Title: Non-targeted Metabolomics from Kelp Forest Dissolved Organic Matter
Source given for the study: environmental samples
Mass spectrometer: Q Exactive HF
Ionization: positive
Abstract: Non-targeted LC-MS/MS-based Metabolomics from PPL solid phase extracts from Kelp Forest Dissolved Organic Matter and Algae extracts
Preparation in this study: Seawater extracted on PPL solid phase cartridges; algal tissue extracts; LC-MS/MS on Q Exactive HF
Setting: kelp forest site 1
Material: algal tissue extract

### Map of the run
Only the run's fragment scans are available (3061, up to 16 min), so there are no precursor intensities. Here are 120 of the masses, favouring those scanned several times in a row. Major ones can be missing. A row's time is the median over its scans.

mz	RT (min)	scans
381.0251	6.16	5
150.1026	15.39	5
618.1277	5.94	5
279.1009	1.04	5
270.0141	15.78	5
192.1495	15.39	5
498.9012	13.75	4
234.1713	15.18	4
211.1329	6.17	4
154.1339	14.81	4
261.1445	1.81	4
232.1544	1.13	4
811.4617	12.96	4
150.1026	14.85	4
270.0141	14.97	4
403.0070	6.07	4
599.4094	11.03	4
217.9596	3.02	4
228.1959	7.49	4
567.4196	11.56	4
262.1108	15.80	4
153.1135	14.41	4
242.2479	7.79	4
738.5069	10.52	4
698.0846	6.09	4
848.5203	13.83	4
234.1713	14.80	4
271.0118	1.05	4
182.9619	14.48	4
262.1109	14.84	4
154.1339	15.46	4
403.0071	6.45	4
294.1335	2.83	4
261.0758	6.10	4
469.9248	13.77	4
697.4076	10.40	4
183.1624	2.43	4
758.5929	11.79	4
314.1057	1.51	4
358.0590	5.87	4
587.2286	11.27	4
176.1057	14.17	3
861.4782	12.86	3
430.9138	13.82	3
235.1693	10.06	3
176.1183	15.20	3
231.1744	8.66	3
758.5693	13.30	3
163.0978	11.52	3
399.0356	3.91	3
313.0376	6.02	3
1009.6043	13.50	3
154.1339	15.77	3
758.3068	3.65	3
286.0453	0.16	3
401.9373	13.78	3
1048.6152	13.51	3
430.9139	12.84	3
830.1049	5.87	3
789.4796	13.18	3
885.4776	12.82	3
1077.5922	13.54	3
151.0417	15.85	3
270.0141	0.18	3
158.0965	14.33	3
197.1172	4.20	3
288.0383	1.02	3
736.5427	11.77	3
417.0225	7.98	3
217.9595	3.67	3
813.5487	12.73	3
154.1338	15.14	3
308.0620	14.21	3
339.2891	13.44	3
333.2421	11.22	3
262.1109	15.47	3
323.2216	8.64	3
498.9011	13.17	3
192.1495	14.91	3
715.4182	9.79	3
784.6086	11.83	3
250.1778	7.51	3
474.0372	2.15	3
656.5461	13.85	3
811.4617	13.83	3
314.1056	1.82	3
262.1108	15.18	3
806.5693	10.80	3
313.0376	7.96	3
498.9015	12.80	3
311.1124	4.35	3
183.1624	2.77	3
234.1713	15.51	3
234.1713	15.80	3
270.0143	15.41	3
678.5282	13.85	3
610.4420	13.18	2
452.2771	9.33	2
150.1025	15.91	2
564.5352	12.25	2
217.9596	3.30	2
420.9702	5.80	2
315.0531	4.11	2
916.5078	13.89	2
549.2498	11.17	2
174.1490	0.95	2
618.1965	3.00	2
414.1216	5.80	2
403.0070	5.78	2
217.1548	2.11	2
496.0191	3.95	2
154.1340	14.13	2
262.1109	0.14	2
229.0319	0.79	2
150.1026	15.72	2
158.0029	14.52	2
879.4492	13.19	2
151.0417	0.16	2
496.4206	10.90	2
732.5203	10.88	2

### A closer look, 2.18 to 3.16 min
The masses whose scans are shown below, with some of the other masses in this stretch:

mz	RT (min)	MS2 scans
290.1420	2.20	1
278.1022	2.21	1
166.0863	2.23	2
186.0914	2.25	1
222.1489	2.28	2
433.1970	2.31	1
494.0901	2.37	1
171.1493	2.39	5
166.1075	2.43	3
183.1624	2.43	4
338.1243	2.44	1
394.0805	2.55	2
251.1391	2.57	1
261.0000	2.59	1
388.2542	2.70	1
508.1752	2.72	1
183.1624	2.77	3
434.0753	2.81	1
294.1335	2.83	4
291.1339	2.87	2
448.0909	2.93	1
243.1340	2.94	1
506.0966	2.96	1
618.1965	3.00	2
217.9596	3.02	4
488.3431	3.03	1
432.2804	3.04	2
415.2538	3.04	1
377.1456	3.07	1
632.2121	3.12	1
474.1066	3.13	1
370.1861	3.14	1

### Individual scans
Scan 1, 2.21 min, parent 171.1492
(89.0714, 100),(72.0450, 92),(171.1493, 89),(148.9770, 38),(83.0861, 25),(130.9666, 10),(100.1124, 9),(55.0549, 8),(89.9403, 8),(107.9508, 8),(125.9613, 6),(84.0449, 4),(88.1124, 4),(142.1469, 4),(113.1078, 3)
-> Composition C9H19N2O+; not identified further. Possibly formed in the source.
Peaks: 171.1493: C9H19N2O+ precursor | 100.1124: C6H14N+ (C3H5NO lost) | 89.0714: C3H9N2O+ (C6H10 lost) | 88.1124: C5H14N+ (C4H5NO lost) | 84.0449: C4H6NO+ (C5H13N lost) | 83.0861: C6H11+ (C3H8N2O lost) | 72.0450: C3H6NO+ (C6H13N lost) | 55.0549: C4H7+ (C5H12N2O lost)

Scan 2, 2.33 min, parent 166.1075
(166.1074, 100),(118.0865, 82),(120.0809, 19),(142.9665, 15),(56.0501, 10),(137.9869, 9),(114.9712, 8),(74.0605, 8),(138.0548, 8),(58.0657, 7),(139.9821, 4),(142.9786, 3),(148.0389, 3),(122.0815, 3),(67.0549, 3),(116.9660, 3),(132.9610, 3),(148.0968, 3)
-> Composition C6H16NO4+; not identified further.
Peaks: 166.1074: C6H16NO4+ precursor | 118.0865: C5H12NO2+ (CH4O2 lost) | 74.0605: C3H8NO+ (C3H8O3 lost) | 58.0657: C3H8N+ (C3H8O4 lost) | 56.0501: C3H6N+
Structure candidates for C6H15NO4 [M+H]+, most likely first: 2-hydroxy-N,N-bis(2-hydroxyethyl)ethanamine oxide, [O-][N+](CCO)(CCO)CCO (45%) | not listed (55%)

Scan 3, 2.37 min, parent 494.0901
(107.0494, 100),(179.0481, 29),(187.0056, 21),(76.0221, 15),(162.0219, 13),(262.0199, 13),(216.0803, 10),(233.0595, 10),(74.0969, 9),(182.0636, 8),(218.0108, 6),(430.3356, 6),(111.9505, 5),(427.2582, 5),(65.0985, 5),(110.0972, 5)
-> Ion formula probably C17H24N3O10S2+.
Peaks: 262.0199: C8H8NO9+ | 218.0108: C11H8NS2+ | 216.0803: C8H14N3O2S+ | 187.0056: C7H7O4S+ | 182.0636: C9H12NOS+ | 162.0219: C5H8NO3S+ | 110.0972: C7H12N+ | 107.0494: C7H7O+ | 76.0221: C2H6NS+ | 74.0969: C4H12N+

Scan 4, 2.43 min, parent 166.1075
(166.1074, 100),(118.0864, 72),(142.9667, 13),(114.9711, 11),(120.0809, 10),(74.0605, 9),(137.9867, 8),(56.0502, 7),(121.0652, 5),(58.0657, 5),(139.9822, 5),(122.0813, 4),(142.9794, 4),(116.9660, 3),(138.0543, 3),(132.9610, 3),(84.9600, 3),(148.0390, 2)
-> Composition C6H16NO4+; not identified further.
Peaks: 166.1074: C6H16NO4+ precursor | 122.0813: C4H12NO3+ (C2H4O lost) | 118.0864: C5H12NO2+ (CH4O2 lost) | 74.0605: C3H8NO+ (C3H8O3 lost) | 58.0657: C3H8N+ (C3H8O4 lost) | 56.0502: C3H6N+
Structure candidates for C6H15NO4 [M+H]+, most likely first: 2-hydroxy-N,N-bis(2-hydroxyethyl)ethanamine oxide, [O-][N+](CCO)(CCO)CCO (45%) | not listed (55%)

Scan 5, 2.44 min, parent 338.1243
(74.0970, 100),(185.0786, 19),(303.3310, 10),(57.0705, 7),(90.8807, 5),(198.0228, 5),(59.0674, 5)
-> Ion formula probably C16H20NO7+. Another ion of the same compound would help confirm this.
Peaks: 74.0970: C4H12N+ | 57.0705: C4H9+

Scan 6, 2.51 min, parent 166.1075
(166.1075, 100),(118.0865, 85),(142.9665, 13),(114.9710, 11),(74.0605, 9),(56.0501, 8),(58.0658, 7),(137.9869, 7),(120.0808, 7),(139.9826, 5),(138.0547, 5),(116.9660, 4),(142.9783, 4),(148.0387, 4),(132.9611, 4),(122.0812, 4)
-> Composition C6H16NO4+; not identified further.
Peaks: 166.1075: C6H16NO4+ precursor | 122.0812: C4H12NO3+ (C2H4O lost) | 118.0865: C5H12NO2+ (CH4O2 lost) | 74.0605: C3H8NO+ (C3H8O3 lost) | 58.0658: C3H8N+ (C3H8O4 lost) | 56.0501: C3H6N+
Structure candidates for C6H15NO4 [M+H]+, most likely first: 2-hydroxy-N,N-bis(2-hydroxyethyl)ethanamine oxide, [O-][N+](CCO)(CCO)CCO (45%) | not listed (55%)

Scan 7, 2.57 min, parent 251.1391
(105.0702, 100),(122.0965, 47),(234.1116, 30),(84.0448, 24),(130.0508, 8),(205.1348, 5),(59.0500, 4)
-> Likely formula C13H18N2O3 ([M+H]+, ion C13H19N2O3+). Likely class: Carboxylic acids and derivatives.
Peaks: 205.1348: C12H17N2O+ (CH2O2 lost) | 130.0508: C5H8NO3+ (C8H11N lost) | 122.0965: C8H12N+ (C5H7NO3 lost) | 105.0702: C8H9+ (C5H10N2O3 lost) | 84.0448: C4H6NO+ (C9H13NO2 lost) | 59.0500: C3H7O+ (C10H12N2O2 lost)
Structure candidates for C13H18N2O3 [M+H]+, most likely first: 2-amino-5-oxo-5-(2-phenylethylamino)pentanoic acid, NC(CCC(=O)NCCc1ccccc1)C(=O)O (in silico) (23%) | not listed (77%)

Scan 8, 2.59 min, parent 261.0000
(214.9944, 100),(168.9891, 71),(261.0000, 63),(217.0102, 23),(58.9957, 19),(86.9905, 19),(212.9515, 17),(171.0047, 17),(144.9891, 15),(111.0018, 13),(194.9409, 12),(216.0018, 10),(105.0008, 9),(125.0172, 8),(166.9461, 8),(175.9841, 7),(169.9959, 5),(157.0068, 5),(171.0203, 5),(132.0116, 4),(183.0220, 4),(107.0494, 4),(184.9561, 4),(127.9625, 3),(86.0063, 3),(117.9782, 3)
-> C8H9N2O4S2+ fits the precursor's mass; [M+H]+ of C8H8N2O4S2. Structure not assigned.
Peaks: 261.0000: C8H9N2O4S2+ precursor | 217.0102: C7H9N2O2S2+ (CO2 lost) | 214.9944: C7H7N2O2S2+ (CH2O2 lost) | 183.0220: C7H7N2O2S+ (CH2O2S lost) | 175.9841: C5H6NO2S2+ (C3H3NO2 lost) | 171.0047: C6H7N2S2+ (C2H2O4 lost) | 168.9891: C6H5N2S2+ (C2H4O4 lost) | 157.0068: C5H5N2O2S+ (C3H4O2S lost) | 144.9891: C4H5N2S2+ (C4H4O4 lost) | 132.0116: C4H6NO2S+ (C4H3NO2S lost) | 125.0172: C5H5N2S+ (C3H4O4S lost) | 111.0018: C4H3N2S+ (C4H6O4S lost) | 105.0008: C3H5O2S+ (C5H4N2O2S lost) | 86.9905: C3H3OS+ (C5H6N2O3S lost) | 58.9957: C2H3S+

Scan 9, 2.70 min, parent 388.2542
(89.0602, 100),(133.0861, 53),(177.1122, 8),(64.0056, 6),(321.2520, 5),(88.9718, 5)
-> C16H34O9, seen as [M+NH4]+; assigned to Octaethylene glycol, OCCOCCOCCOCCOCCOCCOCCOCCO. Likely class: Organooxygen compounds.
Peaks: 177.1122: C8H17O4+ from *CCOCCOCCOCCO | 133.0861: C6H13O3+ from *CCOCCOCCO | 89.0602: C4H9O2+ from *CCOCCO
Structure candidates for C16H34O9 [M+NH4]+, most likely first: Octaethylene glycol, OCCOCCOCCOCCOCCOCCOCCOCCO (91%) | not listed (9%)

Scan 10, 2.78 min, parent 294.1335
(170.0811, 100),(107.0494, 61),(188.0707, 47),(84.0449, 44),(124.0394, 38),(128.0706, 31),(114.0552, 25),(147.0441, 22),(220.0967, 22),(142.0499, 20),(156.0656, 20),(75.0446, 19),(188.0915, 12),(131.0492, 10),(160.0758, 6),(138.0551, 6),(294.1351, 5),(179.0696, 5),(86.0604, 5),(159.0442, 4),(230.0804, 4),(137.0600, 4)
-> Composition C15H20NO5+; not identified further.
Peaks: 294.1351: C15H20NO5+ precursor | 220.0967: C12H14NO3+ (C3H6O2 lost) | 188.0915: C8H14NO4+ (C7H6O lost) | 188.0707: C11H10NO2+ (C4H10O3 lost) | 170.0811: C8H12NO3+ (C7H8O2 lost) | 160.0758: C10H10NO+ (C5H10O4 lost) | 159.0442: C10H7O2+ (C5H13NO3 lost) | 156.0656: C7H10NO3+ (C8H10O2 lost) | 147.0441: C9H7O2+ (C6H13NO3 lost) | 142.0499: C6H8NO3+ (C9H12O2 lost) | 138.0551: C7H8NO2+ (C8H12O3 lost) | 137.0600: C8H9O2+ (C7H11NO3 lost) | 131.0492: C9H7O+ (C6H13NO4 lost) | 128.0706: C6H10NO2+ (C9H10O3 lost) | 124.0394: C6H6NO2+ (C9H14O3 lost) | 114.0552: C5H8NO2+ (C10H12O3 lost) | 107.0494: C7H7O+ (C8H13NO4 lost) | 86.0604: C4H8NO+ | 84.0449: C4H6NO+ | 75.0446: C3H7O2+

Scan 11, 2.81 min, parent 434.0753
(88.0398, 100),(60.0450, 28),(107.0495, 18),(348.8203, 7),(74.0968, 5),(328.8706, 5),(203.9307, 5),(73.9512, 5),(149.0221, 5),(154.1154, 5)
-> Fragments with one fitting formula: 107.0495 C7H7O+, 88.0398 C3H6NO2+, 74.0968 C4H12N+, 60.0450 C2H6NO+.

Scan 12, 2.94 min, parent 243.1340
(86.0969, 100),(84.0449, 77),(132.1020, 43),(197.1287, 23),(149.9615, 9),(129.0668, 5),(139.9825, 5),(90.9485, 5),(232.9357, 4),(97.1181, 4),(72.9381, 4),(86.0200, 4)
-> Composition C11H19N2O4+; not identified further. Likely class: Carboxylic acids and derivatives.
Peaks: 197.1287: C10H17N2O2+ (CH2O2 lost) | 132.1020: C6H14NO2+ (C5H5NO2 lost) | 129.0668: C5H9N2O2+ (C6H10O2 lost) | 86.0969: C5H12N+ (C6H7NO4 lost) | 84.0449: C4H6NO+ (C7H13NO3 lost)

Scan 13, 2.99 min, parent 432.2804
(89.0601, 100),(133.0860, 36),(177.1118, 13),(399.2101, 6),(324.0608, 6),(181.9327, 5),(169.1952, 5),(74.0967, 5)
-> [M+NH4]+ of C18H38O10, probably Nonaethylene glycol, OCCOCCOCCOCCOCCOCCOCCOCCOCCO. Likely class: Organooxygen compounds.
Peaks: 177.1118: C8H17O4+ from *CCOCCOCCOCCO | 169.1952: C12H25+ | 133.0860: C6H13O3+ from *CCOCCOCCO | 89.0601: C4H9O2+ from *CCOCCO
Structure candidates for C18H38O10 [M+NH4]+, most likely first: Nonaethylene glycol, OCCOCCOCCOCCOCCOCCOCCOCCOCCO (85%) | not listed (15%)

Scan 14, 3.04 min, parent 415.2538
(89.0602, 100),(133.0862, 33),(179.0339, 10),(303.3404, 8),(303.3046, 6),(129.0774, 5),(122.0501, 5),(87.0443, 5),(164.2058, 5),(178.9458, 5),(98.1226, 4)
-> Elutes with scan 13, and together they fit one molecule, C18H38O10, as [M+NH4]+ there and [M+H]+ here. [M+H]+ of C18H38O10; best candidate, uncertain: Nonaethylene glycol, OCCOCCOCCOCCOCCOCCOCCOCCOCCO. Likely class: Organooxygen compounds.
Peaks: 179.0339: C9H7O4+ | 133.0862: C6H13O3+ | 89.0602: C4H9O2+ | 87.0443: C4H7O2+
Structure candidates for C18H38O10 [M+H]+, most likely first: Nonaethylene glycol, OCCOCCOCCOCCOCCOCCOCCOCCOCCO (62%) | not listed (38%)

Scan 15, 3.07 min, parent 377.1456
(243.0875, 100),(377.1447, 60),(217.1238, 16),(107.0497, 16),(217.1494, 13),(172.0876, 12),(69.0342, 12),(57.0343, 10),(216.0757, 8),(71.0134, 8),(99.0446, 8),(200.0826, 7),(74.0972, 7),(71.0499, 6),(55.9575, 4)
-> [M+H]+ of C17H20N4O6; best candidate, uncertain: Riboflavin, Cc1cc2nc3c(=O)[nH]c(=O)nc-3n(CC(O)C(O)C(O)CO)c2cc1C. Likely class: Pteridines and derivatives.
Peaks: 377.1447: C17H21N4O6+ precursor | 217.1238: C14H17O2+ (C3H4N4O4 lost) | 200.0826: C11H10N3O+ (C6H11NO5 lost) | 172.0876: C10H10N3+ | 107.0497: C7H7O+ | 99.0446: C5H7O2+ | 74.0972: C4H12N+ | 71.0499: C4H7O+ | 71.0134: C3H3O2+ | 69.0342: C4H5O+ | 57.0343: C3H5O+
Structure candidates for C17H20N4O6 [M+H]+, most likely first: Riboflavin, Cc1cc2nc3c(=O)[nH]c(=O)nc-3n(CC(O)C(O)C(O)CO)c2cc1C (57%) | Cc1cc2nc3[nH]c(=O)n(CC(O)C(O)C(O)CO)c(=O)c3nc2cc1C (14%) | Cc1cccc2c1nc1c(=O)n(C)c(=O)nc-1n2CC(O)C(O)C(O)CO (9%) | Cc1cc2nc(-c3nnco3)c(=O)n(CC(O)C(O)C(O)CO)c2cc1C (8%) | not listed (12%)

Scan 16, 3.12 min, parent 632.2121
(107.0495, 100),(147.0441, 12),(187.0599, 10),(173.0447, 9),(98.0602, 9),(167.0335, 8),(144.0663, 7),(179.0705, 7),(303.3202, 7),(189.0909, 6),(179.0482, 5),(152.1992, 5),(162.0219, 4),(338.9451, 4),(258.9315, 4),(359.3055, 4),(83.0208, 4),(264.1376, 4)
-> Fragments with one fitting formula: 173.0447 C7H9O5+, 144.0663 C6H10NO3+, 107.0495 C7H7O+, 98.0602 C5H8NO+.

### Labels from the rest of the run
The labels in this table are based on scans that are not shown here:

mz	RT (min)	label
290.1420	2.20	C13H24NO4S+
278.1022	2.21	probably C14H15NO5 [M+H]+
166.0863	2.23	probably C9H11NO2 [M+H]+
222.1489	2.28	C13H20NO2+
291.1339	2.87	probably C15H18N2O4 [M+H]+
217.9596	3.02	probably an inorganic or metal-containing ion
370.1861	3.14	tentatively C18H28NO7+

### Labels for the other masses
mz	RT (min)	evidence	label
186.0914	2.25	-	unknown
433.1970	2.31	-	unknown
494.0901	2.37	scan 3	tentatively C17H24N3O10S2+
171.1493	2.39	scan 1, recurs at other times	C9H19N2O+ (perhaps background, or a peak's tail)
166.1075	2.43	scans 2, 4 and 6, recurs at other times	C6H16NO4+ (perhaps background, or a peak's tail)
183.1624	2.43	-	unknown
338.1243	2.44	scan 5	tentatively C16H20NO7+
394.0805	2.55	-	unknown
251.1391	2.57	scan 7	probably C13H18N2O3 [M+H]+
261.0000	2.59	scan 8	probably C8H8N2O4S2 [M+H]+
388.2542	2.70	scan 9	Octaethylene glycol, C16H34O9 [M+NH4]+, usually a lab contaminant
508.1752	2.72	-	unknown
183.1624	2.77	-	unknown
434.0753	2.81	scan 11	unknown
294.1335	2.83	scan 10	C15H20NO5+
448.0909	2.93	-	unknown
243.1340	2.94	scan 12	C11H19N2O4+
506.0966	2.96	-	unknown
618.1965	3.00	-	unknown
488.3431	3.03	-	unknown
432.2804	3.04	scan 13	likely Nonaethylene glycol, C18H38O10 [M+NH4]+, usually a lab contaminant
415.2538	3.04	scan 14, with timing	probably [M+H]+ of the molecule that gives 432.2804 (likely Nonaethylene glycol), usually a lab contaminant
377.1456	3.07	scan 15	tentatively Riboflavin, C17H20N4O6 [M+H]+
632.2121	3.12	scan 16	unknown
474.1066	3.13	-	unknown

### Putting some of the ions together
- At 3.04 min, 2 masses probably come from one molecule, likely Nonaethylene glycol (C18H38O10), usually a lab contaminant: 432.2804 [M+NH4]+ and 415.2538 [M+H]+.